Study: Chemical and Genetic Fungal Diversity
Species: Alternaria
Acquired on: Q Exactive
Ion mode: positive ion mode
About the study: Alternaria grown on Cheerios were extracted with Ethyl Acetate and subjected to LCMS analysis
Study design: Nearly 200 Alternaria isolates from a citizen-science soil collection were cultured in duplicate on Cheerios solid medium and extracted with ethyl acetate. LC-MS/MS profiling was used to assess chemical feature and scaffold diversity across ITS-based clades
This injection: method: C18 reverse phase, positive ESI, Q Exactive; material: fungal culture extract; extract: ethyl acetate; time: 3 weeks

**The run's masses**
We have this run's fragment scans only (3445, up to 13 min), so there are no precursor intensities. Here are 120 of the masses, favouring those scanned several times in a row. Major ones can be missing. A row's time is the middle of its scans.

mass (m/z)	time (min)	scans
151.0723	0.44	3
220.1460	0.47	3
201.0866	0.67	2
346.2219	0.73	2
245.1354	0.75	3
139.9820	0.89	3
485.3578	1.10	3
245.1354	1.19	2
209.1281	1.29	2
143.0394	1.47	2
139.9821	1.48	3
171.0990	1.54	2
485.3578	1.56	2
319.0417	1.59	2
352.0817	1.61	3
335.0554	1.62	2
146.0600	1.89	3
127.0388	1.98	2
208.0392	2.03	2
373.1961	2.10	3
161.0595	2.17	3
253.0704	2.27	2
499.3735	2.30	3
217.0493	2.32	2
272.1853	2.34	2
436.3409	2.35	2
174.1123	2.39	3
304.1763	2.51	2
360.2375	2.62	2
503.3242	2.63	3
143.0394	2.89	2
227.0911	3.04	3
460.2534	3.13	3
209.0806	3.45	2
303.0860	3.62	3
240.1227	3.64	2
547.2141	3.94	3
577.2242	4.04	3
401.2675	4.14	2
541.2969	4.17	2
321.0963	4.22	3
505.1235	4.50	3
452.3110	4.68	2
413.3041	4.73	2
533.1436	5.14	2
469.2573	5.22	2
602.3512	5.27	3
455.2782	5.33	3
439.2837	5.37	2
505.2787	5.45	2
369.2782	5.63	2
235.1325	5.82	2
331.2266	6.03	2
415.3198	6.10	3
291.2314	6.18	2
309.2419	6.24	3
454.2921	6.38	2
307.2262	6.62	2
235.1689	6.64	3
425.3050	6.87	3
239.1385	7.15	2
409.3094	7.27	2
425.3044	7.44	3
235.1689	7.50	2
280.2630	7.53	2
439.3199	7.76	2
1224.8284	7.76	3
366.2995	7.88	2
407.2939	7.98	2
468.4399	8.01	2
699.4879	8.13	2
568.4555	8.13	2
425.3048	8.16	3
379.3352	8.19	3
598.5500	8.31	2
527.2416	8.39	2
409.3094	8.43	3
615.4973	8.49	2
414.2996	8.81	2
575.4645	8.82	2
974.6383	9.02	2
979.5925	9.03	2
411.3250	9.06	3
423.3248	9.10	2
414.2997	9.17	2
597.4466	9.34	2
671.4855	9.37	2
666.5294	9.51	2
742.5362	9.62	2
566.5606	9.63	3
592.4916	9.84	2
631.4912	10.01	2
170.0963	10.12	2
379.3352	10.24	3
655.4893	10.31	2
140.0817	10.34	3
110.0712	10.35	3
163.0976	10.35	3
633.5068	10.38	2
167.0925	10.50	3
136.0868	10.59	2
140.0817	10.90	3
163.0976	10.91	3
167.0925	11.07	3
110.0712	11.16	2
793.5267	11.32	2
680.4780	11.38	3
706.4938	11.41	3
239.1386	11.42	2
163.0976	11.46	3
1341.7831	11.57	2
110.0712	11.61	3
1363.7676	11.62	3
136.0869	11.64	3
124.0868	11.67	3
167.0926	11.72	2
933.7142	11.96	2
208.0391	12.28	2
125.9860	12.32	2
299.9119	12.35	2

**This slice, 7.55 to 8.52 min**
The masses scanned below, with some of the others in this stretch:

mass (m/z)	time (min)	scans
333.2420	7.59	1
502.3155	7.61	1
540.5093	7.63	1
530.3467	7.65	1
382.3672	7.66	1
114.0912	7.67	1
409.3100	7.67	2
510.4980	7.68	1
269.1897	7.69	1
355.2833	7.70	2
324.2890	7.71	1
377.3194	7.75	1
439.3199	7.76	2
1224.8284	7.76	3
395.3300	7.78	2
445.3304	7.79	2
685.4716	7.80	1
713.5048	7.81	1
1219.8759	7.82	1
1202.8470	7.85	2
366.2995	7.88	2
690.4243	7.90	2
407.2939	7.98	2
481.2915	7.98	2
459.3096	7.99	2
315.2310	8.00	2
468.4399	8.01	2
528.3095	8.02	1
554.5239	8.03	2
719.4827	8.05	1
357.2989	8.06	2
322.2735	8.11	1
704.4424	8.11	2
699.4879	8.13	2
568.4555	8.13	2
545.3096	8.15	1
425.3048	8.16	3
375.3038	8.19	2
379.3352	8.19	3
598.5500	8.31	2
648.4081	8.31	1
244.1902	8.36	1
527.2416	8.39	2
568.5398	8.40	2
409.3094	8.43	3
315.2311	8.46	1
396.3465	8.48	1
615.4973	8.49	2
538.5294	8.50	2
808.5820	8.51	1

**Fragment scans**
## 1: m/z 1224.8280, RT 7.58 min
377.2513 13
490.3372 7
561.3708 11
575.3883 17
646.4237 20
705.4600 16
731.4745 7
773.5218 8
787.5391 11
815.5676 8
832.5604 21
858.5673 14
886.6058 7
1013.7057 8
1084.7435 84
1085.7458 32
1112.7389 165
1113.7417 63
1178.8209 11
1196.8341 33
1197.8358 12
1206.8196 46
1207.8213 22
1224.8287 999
Ion C62H111N11NaO12+, likely [M+Na]+ of C62H111N11O12; structure open.
Possible structures for C62H111N11O12 [M+Na]+ (probability): CC=CCC(C)C(O)C1C(=O)NC(CC)C(=O)N(C)CC(=O)N(C)C(CC(C)C)C(=O)NC(C(C)C)C(=O)N(C)C(CC(C)C)C(=O)NC(C)C(=O)N(C)CC(=O)N(C)C(CC(C)C)C(=O)N(C)C(CC(C)C)C(=O)N(C)C(C(C)C)C(=O)N1C: 8%; CC=CCC(C)C(O)C1C(=O)NC(CC)C(=O)N(C)CC(=O)N(C)C(C)C(=O)NC(C(C)C)C(=O)N(C)C(CC(C)C)C(=O)NC(CC(C)C)C(=O)NC(C)C(=O)N(C)C(CC(C)C)C(=O)N(C)C(CC(C)C)C(=O)N(C)C(C(C)C)C(=O)N1C: 5%; CC=CCC(C)C(O)C1C(=O)NC(CC)C(=O)N(C)CC(=O)N(C)C(C(C)CC)C(=O)NC(C(C)C)C(=O)N(C)C(CC(C)C)C(=O)NC(C)C(=O)NC(C)C(=O)N(C)C(CC(C)C)C(=O)N(C)C(CC(C)C)C(=O)N(C)C(C(C)C)C(=O)N1C: 5%; CC=CCC(C)C(O)C1C(=O)NC(CC)C(=O)N(C)CC(=O)N(CC)C(C(C)C)C(=O)NC(C(C)C)C(=O)N(C)C(CC(C)C)C(=O)NC(C)C(=O)NC(C)C(=O)N(C)C(CC(C)C)C(=O)N(C)C(CC(C)C)C(=O)N(C)C(C(C)C)C(=O)N1C: 5%; other: 77%
Peak formulas, by exact mass: 1224.8287: precursor; 1206.8196: C62H109N11NaO11+ loss of H2O; 1196.8341: C61H111N11NaO11+ loss of CO; 1178.8209: C61H109N11NaO10+ loss of CH2O2; 1084.7435: C54H99N11NaO10+ loss of C8H12O2

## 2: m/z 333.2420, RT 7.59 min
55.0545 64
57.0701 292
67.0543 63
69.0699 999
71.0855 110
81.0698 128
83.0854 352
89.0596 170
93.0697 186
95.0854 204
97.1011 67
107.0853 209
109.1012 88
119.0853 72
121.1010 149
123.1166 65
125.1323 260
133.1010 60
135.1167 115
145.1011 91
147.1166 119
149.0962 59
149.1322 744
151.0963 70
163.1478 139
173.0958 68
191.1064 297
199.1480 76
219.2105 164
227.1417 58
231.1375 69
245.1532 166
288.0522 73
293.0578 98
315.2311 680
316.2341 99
Ion C21H33O3+, likely [M+H]+ of C21H32O3; structure open. Class: Prenol lipids.
Possible structures for C21H32O3 [M+H]+ (probability): Demethylincisterol A3, CC(C)C(C)C=CC(C)C1CCC2C3=CC(=O)OC3(O)CCC21C: 33%; Camphosterol A, CC(C=CC(C)C1CCC2C3=CC(=O)OC3CCC21C)C(C)CO: 12%; Fusariumin C, CCC(C)C(C)C=CC(C)C1CCC2=C(C(=O)O)C(=O)CCC21C: 5%; Fusosteride A, CC(C)C(C)C=CC(C)C1CCC2=C(CC(=O)O)C(=O)CCC21C: 5%; other: 45%
Peak formulas, by exact mass: 315.2311: C21H31O2+ loss of H2O; 245.1532: C16H21O2+ loss of C5H12O; 231.1375: C15H19O2+ loss of C6H14O; 219.2105: C16H27+ loss of C5H6O3; 199.1480: C15H19+ loss of C6H14O3; 191.1064: C12H15O2+ loss of C9H18O; 173.0958: C12H13O+ loss of C9H20O2; 163.1478: C12H19+ loss of C9H14O3; 149.1322: C11H17+ loss of C10H16O3; 149.0962: C10H13O+ loss of C11H20O2; 147.1166: C11H15+ loss of C10H18O3; 145.1011: C11H13+ loss of C10H20O3; 135.1167: C10H15+ loss of C11H18O3; 133.1010: C10H13+; 125.1323: C9H17+; 123.1166: C9H15+; 119.0853: C9H11+; 109.1012: C8H13+; 107.0853: C8H11+; 97.1011: C7H13+; 95.0854: C7H11+; 93.0697: C7H9+; 83.0854: C6H11+; 81.0698: C6H9+; 71.0855: C5H11+; 69.0699: C5H9+; 67.0543: C5H7+; 57.0701: C4H9+; 55.0545: C4H7+

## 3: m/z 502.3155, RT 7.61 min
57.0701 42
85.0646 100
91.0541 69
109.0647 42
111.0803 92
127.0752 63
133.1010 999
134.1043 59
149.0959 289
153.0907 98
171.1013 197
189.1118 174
Level 3: C29H40O6 | [M+NH4]+ | CCCc1ccc(C2OC(C(O)CO)C3OC(c4ccc(CCC)cc4)OC(CCC)C3O2)cc1 or isomer. Class: Benzenoids > Benzene and substituted derivatives.
Peak formulas, by exact mass: 189.1118: C9H17O4+; 171.1013: C9H15O3+; 153.0907: C9H13O2+; 149.0959: C10H13O+; 133.1010: C10H13+; 109.0647: C7H9O+; 91.0541: C7H7+; 85.0646: C5H9O+

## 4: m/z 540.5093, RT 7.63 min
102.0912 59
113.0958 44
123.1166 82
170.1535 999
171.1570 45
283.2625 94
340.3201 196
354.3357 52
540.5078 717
Ion formula probably C32H66N3O3+.
Peak formulas, by exact mass: 540.5078: precursor; 354.3357: C22H44NO2+ loss of C10H22N2O; 340.3201: C21H42NO2+; 283.2625: C18H35O2+; 170.1535: C10H20NO+; 123.1166: C9H15+; 113.0958: C7H13O+; 102.0912: C5H12NO+

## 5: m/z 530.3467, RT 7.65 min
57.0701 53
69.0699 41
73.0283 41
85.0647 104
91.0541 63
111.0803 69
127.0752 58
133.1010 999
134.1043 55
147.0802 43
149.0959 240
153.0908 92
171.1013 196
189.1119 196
The ion is C31H48NO6+. Class: Benzene and substituted derivatives.
Peak formulas, by exact mass: 189.1119: C9H17O4+; 171.1013: C9H15O3+; 153.0908: C9H13O2+; 149.0959: C10H13O+; 147.0802: C10H11O+; 133.1010: C10H13+; 127.0752: C7H11O2+; 111.0803: C7H11O+; 91.0541: C7H7+; 85.0647: C5H9O+; 73.0283: C3H5O2+; 69.0699: C5H9+; 57.0701: C4H9+

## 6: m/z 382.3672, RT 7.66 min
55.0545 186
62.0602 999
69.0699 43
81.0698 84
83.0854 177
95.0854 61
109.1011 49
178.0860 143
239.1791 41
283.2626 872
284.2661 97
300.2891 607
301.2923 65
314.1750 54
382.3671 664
N-acylethanolamine; NAE 22:1; C24H47NO2; [M+H]+. The chain is known only by its carbons and double bonds.
Peak formulas, by exact mass: 382.3671: precursor; 300.2891: C18H38NO2+ loss of C6H10; 283.2626: C18H35O2+ loss of C6H13N; 109.1011: C8H13+; 95.0854: C7H11+; 83.0854: C6H11+; 81.0698: C6H9+; 69.0699: C5H9+; 62.0602: C2H8NO+; 55.0545: C4H7+

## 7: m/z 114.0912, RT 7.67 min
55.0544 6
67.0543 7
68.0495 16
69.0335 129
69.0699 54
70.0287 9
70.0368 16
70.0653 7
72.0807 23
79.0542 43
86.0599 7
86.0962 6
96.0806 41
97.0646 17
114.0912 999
The ion is C6H12NO+.
Peak formulas, by exact mass: 114.0912: precursor; 97.0646: C6H9O+ loss of NH3; 96.0806: C6H10N+ loss of H2O; 86.0962: C5H12N+ loss of CO; 86.0599: C4H8NO+ loss of C2H4; 79.0542: C6H7+ loss of H2O + NH3; 72.0807: C4H10N+ loss of C2H2O; 70.0653: C4H8N+ loss of C2H4O; 70.0287: C3H4NO+ loss of C3H8; 69.0699: C5H9+ loss of CH3NO; 69.0335: C4H5O+ loss of C2H7N; 68.0495: C4H6N+ loss of C2H6O; 67.0543: C5H7+ loss of CH5NO; 55.0544: C4H7+ loss of C2H5NO

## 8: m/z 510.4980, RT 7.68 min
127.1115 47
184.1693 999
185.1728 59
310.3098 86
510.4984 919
Ion C31H64N3O2+, likely [M+H]+ of C31H63N3O2; structure open. Class: Fatty Acyls.
Possible structures for C31H63N3O2 [M+H]+ (probability): CCCCCCCCCCCCCCCC(=O)NCCCCNCCCNC(=O)CCCCCCC (in silico): 20%; other: 80%
Peak formulas, by exact mass: 510.4984: precursor; 310.3098: C20H40NO+; 184.1693: C11H22NO+; 127.1115: C8H15O+

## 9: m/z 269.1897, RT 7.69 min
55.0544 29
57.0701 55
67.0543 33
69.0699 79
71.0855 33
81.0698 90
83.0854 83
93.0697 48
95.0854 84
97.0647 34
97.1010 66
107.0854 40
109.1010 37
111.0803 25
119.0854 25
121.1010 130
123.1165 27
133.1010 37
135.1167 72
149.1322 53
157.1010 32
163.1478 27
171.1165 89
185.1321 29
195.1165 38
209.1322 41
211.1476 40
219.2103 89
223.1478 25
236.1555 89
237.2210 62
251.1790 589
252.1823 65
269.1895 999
The ion is C19H25O+.
Peak formulas, by exact mass: 269.1895: precursor; 251.1790: C19H23+ loss of H2O; 236.1555: C18H20+•; 223.1478: C17H19+ loss of C2H6O; 211.1476: C16H19+ loss of C3H6O; 209.1322: C16H17+ loss of C3H8O; 195.1165: C15H15+ loss of C4H10O; 185.1321: C14H17+ loss of C5H8O; 171.1165: C13H15+ loss of C6H10O; 163.1478: C12H19+ loss of C7H6O; 157.1010: C12H13+ loss of C7H12O; 149.1322: C11H17+ loss of C8H8O; 135.1167: C10H15+ loss of C9H10O; 133.1010: C10H13+ loss of C9H12O; 123.1165: C9H15+ loss of C10H10O; 119.0854: C9H11+ loss of C10H14O; 111.0803: C7H11O+ loss of C12H14; 109.1010: C8H13+ loss of C11H12O; 107.0854: C8H11+ loss of C11H14O; 97.1010: C7H13+ loss of C12H12O; 97.0647: C6H9O+ loss of C13H16; 95.0854: C7H11+ loss of C12H14O; 93.0697: C7H9+ loss of C12H16O; 83.0854: C6H11+ loss of C13H14O; 81.0698: C6H9+ loss of C13H16O; 71.0855: C5H11+ loss of C14H14O; 69.0699: C5H9+; 67.0543: C5H7+; 57.0701: C4H9+; 55.0544: C4H7+

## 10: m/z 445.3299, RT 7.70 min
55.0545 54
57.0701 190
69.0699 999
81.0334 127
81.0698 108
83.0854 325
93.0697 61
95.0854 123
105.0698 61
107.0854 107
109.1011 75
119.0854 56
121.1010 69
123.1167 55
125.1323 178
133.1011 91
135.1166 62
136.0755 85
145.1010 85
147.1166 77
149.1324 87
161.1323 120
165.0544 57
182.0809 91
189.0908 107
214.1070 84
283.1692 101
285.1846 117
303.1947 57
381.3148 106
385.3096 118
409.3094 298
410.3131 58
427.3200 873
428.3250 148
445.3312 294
The ion is C28H45O4+.
Peak formulas, by exact mass: 445.3312: precursor; 427.3200: C28H43O3+ loss of H2O; 409.3094: C28H41O2+ loss of 2 H2O; 385.3096: C26H41O2+ loss of C2H4O2; 381.3148: C27H41O+ loss of CH2O2 + H2O; 303.1947: C19H27O3+ loss of C9H18O; 285.1846: C19H25O2+ loss of C9H20O2; 189.0908: C12H13O2+; 165.0544: C9H9O3+; 161.1323: C12H17+; 149.1324: C11H17+; 147.1166: C11H15+; 145.1010: C11H13+; 135.1166: C10H15+; 133.1011: C10H13+; 125.1323: C9H17+; 123.1167: C9H15+; 119.0854: C9H11+; 109.1011: C8H13+; 107.0854: C8H11+; 105.0698: C8H9+; 95.0854: C7H11+; 93.0697: C7H9+; 83.0854: C6H11+; 81.0698: C6H9+; 81.0334: C5H5O+; 69.0699: C5H9+; 57.0701: C4H9+; 55.0545: C4H7+

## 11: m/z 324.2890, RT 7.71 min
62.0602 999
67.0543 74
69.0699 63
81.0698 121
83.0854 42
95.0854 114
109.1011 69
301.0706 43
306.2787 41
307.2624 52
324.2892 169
[M+H]+ of NAE 18:2, C20H37NO2.
Peak formulas, by exact mass: 324.2892: precursor; 307.2624: C20H35O2+ loss of NH3; 306.2787: C20H36NO+ loss of H2O; 109.1011: C8H13+; 95.0854: C7H11+; 83.0854: C6H11+; 81.0698: C6H9+; 69.0699: C5H9+; 67.0543: C5H7+; 62.0602: C2H8NO+

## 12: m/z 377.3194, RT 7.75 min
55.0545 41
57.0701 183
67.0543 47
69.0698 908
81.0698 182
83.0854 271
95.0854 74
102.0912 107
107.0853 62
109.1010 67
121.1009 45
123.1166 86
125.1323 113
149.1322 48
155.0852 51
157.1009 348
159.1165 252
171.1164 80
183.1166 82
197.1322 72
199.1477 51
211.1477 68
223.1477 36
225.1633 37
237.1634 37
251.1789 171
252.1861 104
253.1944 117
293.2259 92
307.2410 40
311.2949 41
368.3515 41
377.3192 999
The ion is C28H41+.
Peak formulas, by exact mass: 377.3192: precursor; 307.2410: C23H31+ loss of C5H10; 293.2259: C22H29+ loss of C6H12; 253.1944: C19H25+ loss of C9H16; 252.1861: C19H24+•; 251.1789: C19H23+ loss of C9H18; 237.1634: C18H21+ loss of C10H20; 225.1633: C17H21+ loss of C11H20; 223.1477: C17H19+ loss of C11H22; 211.1477: C16H19+ loss of C12H22; 199.1477: C15H19+ loss of C13H22; 197.1322: C15H17+ loss of C13H24; 183.1166: C14H15+ loss of C14H26; 171.1164: C13H15+; 159.1165: C12H15+; 157.1009: C12H13+; 155.0852: C12H11+; 149.1322: C11H17+; 125.1323: C9H17+; 123.1166: C9H15+; 109.1010: C8H13+; 107.0853: C8H11+; 95.0854: C7H11+; 83.0854: C6H11+; 81.0698: C6H9+; 69.0698: C5H9+; 67.0543: C5H7+; 57.0701: C4H9+; 55.0545: C4H7+

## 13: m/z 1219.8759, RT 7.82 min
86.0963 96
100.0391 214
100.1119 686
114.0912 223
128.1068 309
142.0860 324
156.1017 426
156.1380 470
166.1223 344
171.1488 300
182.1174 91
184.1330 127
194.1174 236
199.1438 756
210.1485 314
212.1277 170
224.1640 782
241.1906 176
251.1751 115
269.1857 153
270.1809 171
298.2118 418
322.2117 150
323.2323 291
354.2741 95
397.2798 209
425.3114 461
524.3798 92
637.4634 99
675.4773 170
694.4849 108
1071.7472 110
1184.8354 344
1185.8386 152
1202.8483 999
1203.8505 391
This mass peaks at the same time as that of scan 1, and the two masses fit one molecule, C62H111N11O12, as [M+Na]+ there and [M+NH4]+ here. That would make the ion C62H115N12O12+.
Peak formulas, by exact mass: 1202.8483: C62H112N11O12+ loss of NH3; 1184.8354: C62H110N11O11+ loss of H2O + NH3; 1071.7472: C51H99N12O12+ loss of C11H16; 354.2741: C19H36N3O3+; 323.2323: C18H31N2O3+; 322.2117: C17H28N3O3+; 298.2118: C15H28N3O3+; 270.1809: C13H24N3O3+; 269.1857: C14H25N2O3+; 251.1751: C14H23N2O2+; 241.1906: C13H25N2O2+; 224.1640: C13H22NO2+; 212.1277: C11H18NO3+; 210.1485: C12H20NO2+; 199.1438: C10H19N2O2+; 194.1174: C11H16NO2+; 184.1330: C10H18NO2+; 182.1174: C10H16NO2+; 171.1488: C9H19N2O+; 166.1223: C10H16NO+; 156.1380: C9H18NO+; 156.1017: C8H14NO2+; 142.0860: C7H12NO2+; 128.1068: C7H14NO+; 114.0912: C6H12NO+; 100.1119: C6H14N+; 100.0391: C4H6NO2+; 86.0963: C5H12N+

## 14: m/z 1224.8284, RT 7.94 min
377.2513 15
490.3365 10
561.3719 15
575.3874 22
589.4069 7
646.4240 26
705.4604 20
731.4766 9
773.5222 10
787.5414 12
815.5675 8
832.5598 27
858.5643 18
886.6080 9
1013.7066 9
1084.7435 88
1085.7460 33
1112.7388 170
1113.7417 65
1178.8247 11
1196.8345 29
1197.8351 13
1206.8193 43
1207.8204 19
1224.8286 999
Ion C62H111N11NaO12+, likely [M+Na]+ of C62H111N11O12; structure open.
Peak formulas, by exact mass: 1224.8286: precursor; 1206.8193: C62H109N11NaO11+ loss of H2O; 1196.8345: C61H111N11NaO11+ loss of CO; 1178.8247: C61H109N11NaO10+ loss of CH2O2; 1084.7435: C54H99N11NaO10+ loss of C8H12O2

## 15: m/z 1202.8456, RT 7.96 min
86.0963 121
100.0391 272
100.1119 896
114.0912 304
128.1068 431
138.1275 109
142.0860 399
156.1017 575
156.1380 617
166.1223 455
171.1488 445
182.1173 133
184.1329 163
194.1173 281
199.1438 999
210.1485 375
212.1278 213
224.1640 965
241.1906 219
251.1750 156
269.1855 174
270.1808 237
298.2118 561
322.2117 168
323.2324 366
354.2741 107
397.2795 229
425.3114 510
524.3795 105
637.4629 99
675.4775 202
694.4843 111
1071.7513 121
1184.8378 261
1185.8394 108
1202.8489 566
Ion C62H112N11O12+, likely [M+H]+ of C62H111N11O12; structure open. Class: Peptidomimetics.
Peak formulas, by exact mass: 1202.8489: precursor; 1184.8378: C62H110N11O11+ loss of H2O; 354.2741: C19H36N3O3+; 323.2324: C18H31N2O3+; 322.2117: C17H28N3O3+; 298.2118: C15H28N3O3+; 270.1808: C13H24N3O3+; 269.1855: C14H25N2O3+; 251.1750: C14H23N2O2+; 241.1906: C13H25N2O2+; 224.1640: C13H22NO2+; 212.1278: C11H18NO3+; 210.1485: C12H20NO2+; 199.1438: C10H19N2O2+; 194.1173: C11H16NO2+; 184.1329: C10H18NO2+; 182.1173: C10H16NO2+; 171.1488: C9H19N2O+; 166.1223: C10H16NO+; 156.1380: C9H18NO+; 156.1017: C8H14NO2+; 142.0860: C7H12NO2+; 138.1275: C9H16N+; 128.1068: C7H14NO+; 114.0912: C6H12NO+; 100.1119: C6H14N+; 100.0391: C4H6NO2+; 86.0963: C5H12N+

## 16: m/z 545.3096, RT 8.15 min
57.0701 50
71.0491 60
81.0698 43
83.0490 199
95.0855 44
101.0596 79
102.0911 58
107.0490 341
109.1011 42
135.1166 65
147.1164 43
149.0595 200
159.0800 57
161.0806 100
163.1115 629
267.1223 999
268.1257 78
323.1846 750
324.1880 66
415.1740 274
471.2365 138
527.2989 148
The ion is C31H45O8+. Class: Benzene and substituted derivatives.
Peak formulas, by exact mass: 527.2989: C31H43O7+ loss of H2O; 471.2365: C27H35O7+ loss of C4H10O; 415.1740: C23H27O7+ loss of C8H18O; 323.1846: C18H27O5+; 267.1223: C14H19O5+; 163.1115: C11H15O+; 161.0806: C7H13O4+; 159.0800: C11H11O+; 149.0595: C9H9O2+; 147.1164: C11H15+; 135.1166: C10H15+; 109.1011: C8H13+; 107.0490: C7H7O+; 101.0596: C5H9O2+; 95.0855: C7H11+; 83.0490: C5H7O+; 81.0698: C6H9+; 71.0491: C4H7O+; 57.0701: C4H9+

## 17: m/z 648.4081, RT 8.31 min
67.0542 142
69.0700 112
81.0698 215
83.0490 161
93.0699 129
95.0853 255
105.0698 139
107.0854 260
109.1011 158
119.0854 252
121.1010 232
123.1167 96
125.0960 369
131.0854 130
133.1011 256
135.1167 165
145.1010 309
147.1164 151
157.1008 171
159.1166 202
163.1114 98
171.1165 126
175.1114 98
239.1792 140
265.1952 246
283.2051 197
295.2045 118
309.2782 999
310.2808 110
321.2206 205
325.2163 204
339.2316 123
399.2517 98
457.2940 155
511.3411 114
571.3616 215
Low-mass fragments fit 171.1165 C13H15+, 163.1114 C11H15O+, 159.1166 C12H15+, 157.1008 C12H13+, 147.1164 C11H15+, 145.1010 C11H13+, 135.1167 C10H15+, 133.1011 C10H13+, 131.0854 C10H11+, 125.0960 C8H13O+, 123.1167 C9H15+, 119.0854 C9H11+, 109.1011 C8H13+, 107.0854 C8H11+, 105.0698 C8H9+, 95.0853 C7H11+, 93.0699 C7H9+, 83.0490 C5H7O+, 81.0698 C6H9+, 69.0700 C5H9+, 67.0542 C5H7+. Ranked ion formulas (unconfirmed): C36H58NO9+ 0.29. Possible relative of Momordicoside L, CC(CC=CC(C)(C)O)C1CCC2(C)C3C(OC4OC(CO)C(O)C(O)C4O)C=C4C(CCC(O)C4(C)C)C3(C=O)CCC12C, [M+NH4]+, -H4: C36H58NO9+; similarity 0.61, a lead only.

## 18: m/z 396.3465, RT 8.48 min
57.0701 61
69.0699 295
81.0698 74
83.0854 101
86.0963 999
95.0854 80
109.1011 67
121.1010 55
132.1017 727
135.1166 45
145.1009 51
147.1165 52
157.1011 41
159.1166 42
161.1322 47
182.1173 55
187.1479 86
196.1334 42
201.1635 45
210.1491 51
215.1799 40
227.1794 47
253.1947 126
Ion C24H46NO3+, likely [M+H]+ of C24H45NO3; structure open. Class: Carboxylic acids and derivatives.
Peak formulas, by exact mass: 215.1799: C16H23+; 210.1491: C12H20NO2+ loss of C12H26O; 201.1635: C15H21+; 196.1334: C11H18NO2+; 187.1479: C14H19+; 182.1173: C10H16NO2+; 161.1322: C12H17+; 159.1166: C12H15+; 157.1011: C12H13+; 147.1165: C11H15+; 145.1009: C11H13+; 135.1166: C10H15+; 132.1017: C6H14NO2+; 109.1011: C8H13+; 95.0854: C7H11+; 86.0963: C5H12N+; 83.0854: C6H11+; 81.0698: C6H9+; 69.0699: C5H9+; 57.0701: C4H9+

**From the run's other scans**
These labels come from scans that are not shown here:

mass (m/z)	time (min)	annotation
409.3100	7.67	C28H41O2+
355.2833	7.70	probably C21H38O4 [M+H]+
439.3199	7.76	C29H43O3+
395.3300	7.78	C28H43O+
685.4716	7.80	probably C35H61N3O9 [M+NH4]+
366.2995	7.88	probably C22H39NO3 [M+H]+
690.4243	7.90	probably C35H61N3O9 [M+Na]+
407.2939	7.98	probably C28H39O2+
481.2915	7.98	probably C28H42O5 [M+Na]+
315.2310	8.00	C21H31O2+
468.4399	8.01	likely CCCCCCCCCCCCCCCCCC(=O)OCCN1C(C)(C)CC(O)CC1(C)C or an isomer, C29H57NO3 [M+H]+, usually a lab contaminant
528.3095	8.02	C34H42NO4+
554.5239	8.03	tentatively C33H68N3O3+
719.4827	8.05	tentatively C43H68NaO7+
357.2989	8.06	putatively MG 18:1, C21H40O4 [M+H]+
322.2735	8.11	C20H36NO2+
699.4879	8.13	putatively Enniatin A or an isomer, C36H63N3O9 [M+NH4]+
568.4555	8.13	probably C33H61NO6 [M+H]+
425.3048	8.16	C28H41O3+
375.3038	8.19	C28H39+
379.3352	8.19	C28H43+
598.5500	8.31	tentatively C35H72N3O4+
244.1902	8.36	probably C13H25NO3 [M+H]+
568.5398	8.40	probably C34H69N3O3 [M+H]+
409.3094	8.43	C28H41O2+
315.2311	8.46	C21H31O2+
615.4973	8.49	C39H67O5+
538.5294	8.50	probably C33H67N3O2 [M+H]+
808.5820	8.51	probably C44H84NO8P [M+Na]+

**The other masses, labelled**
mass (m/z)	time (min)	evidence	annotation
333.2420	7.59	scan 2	probably C21H32O3 [M+H]+
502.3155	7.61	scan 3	tentatively CCCc1ccc(C2OC(C(O)CO)C3OC(c4ccc(CCC)cc4)OC(CCC)C3O2)cc1 or an isomer, C29H40O6 [M+NH4]+
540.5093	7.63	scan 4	tentatively C32H66N3O3+
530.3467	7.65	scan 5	C31H48NO6+
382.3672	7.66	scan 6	NAE 22:1, C24H47NO2 [M+H]+
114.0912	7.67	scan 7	C6H12NO+
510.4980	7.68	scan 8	probably C31H63N3O2 [M+H]+
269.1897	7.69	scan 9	C19H25O+
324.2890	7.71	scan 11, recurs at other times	NAE 18:2, C20H37NO2 [M+H]+ (perhaps background, or a peak's tail)
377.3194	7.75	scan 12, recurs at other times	C28H41+ (perhaps background, or a peak's tail)
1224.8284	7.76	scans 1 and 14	probably C62H111N11O12 [M+Na]+
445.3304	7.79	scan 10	C28H45O4+
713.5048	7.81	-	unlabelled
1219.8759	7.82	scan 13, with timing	probably [M+NH4]+ of the molecule that gives 1202.8470 (C62H111N11O12)
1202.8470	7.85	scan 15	probably C62H111N11O12 [M+H]+
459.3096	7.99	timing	probably [M+H]+ of the molecule that gives 481.2915 (C28H42O5)
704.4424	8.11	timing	probably [M+Na]+ of the molecule that gives 699.4879 (putatively Enniatin A or an isomer)
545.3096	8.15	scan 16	C31H45O8+
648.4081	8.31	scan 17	unlabelled
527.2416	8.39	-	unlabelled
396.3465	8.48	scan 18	probably C24H45NO3 [M+H]+

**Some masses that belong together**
- At 7.85 min, 2 masses probably come from one molecule, C62H111N11O12: 1202.8470 [M+H]+ and 1219.8759 [M+NH4]+.
- At 7.98 min, 2 masses probably come from one molecule, C28H42O5: 481.2915 [M+Na]+ and 459.3096 [M+H]+.
- At 8.13 min, 2 masses probably come from one molecule, putatively Enniatin A or an isomer (C36H63N3O9): 699.4879 [M+NH4]+ and 704.4424 [M+Na]+.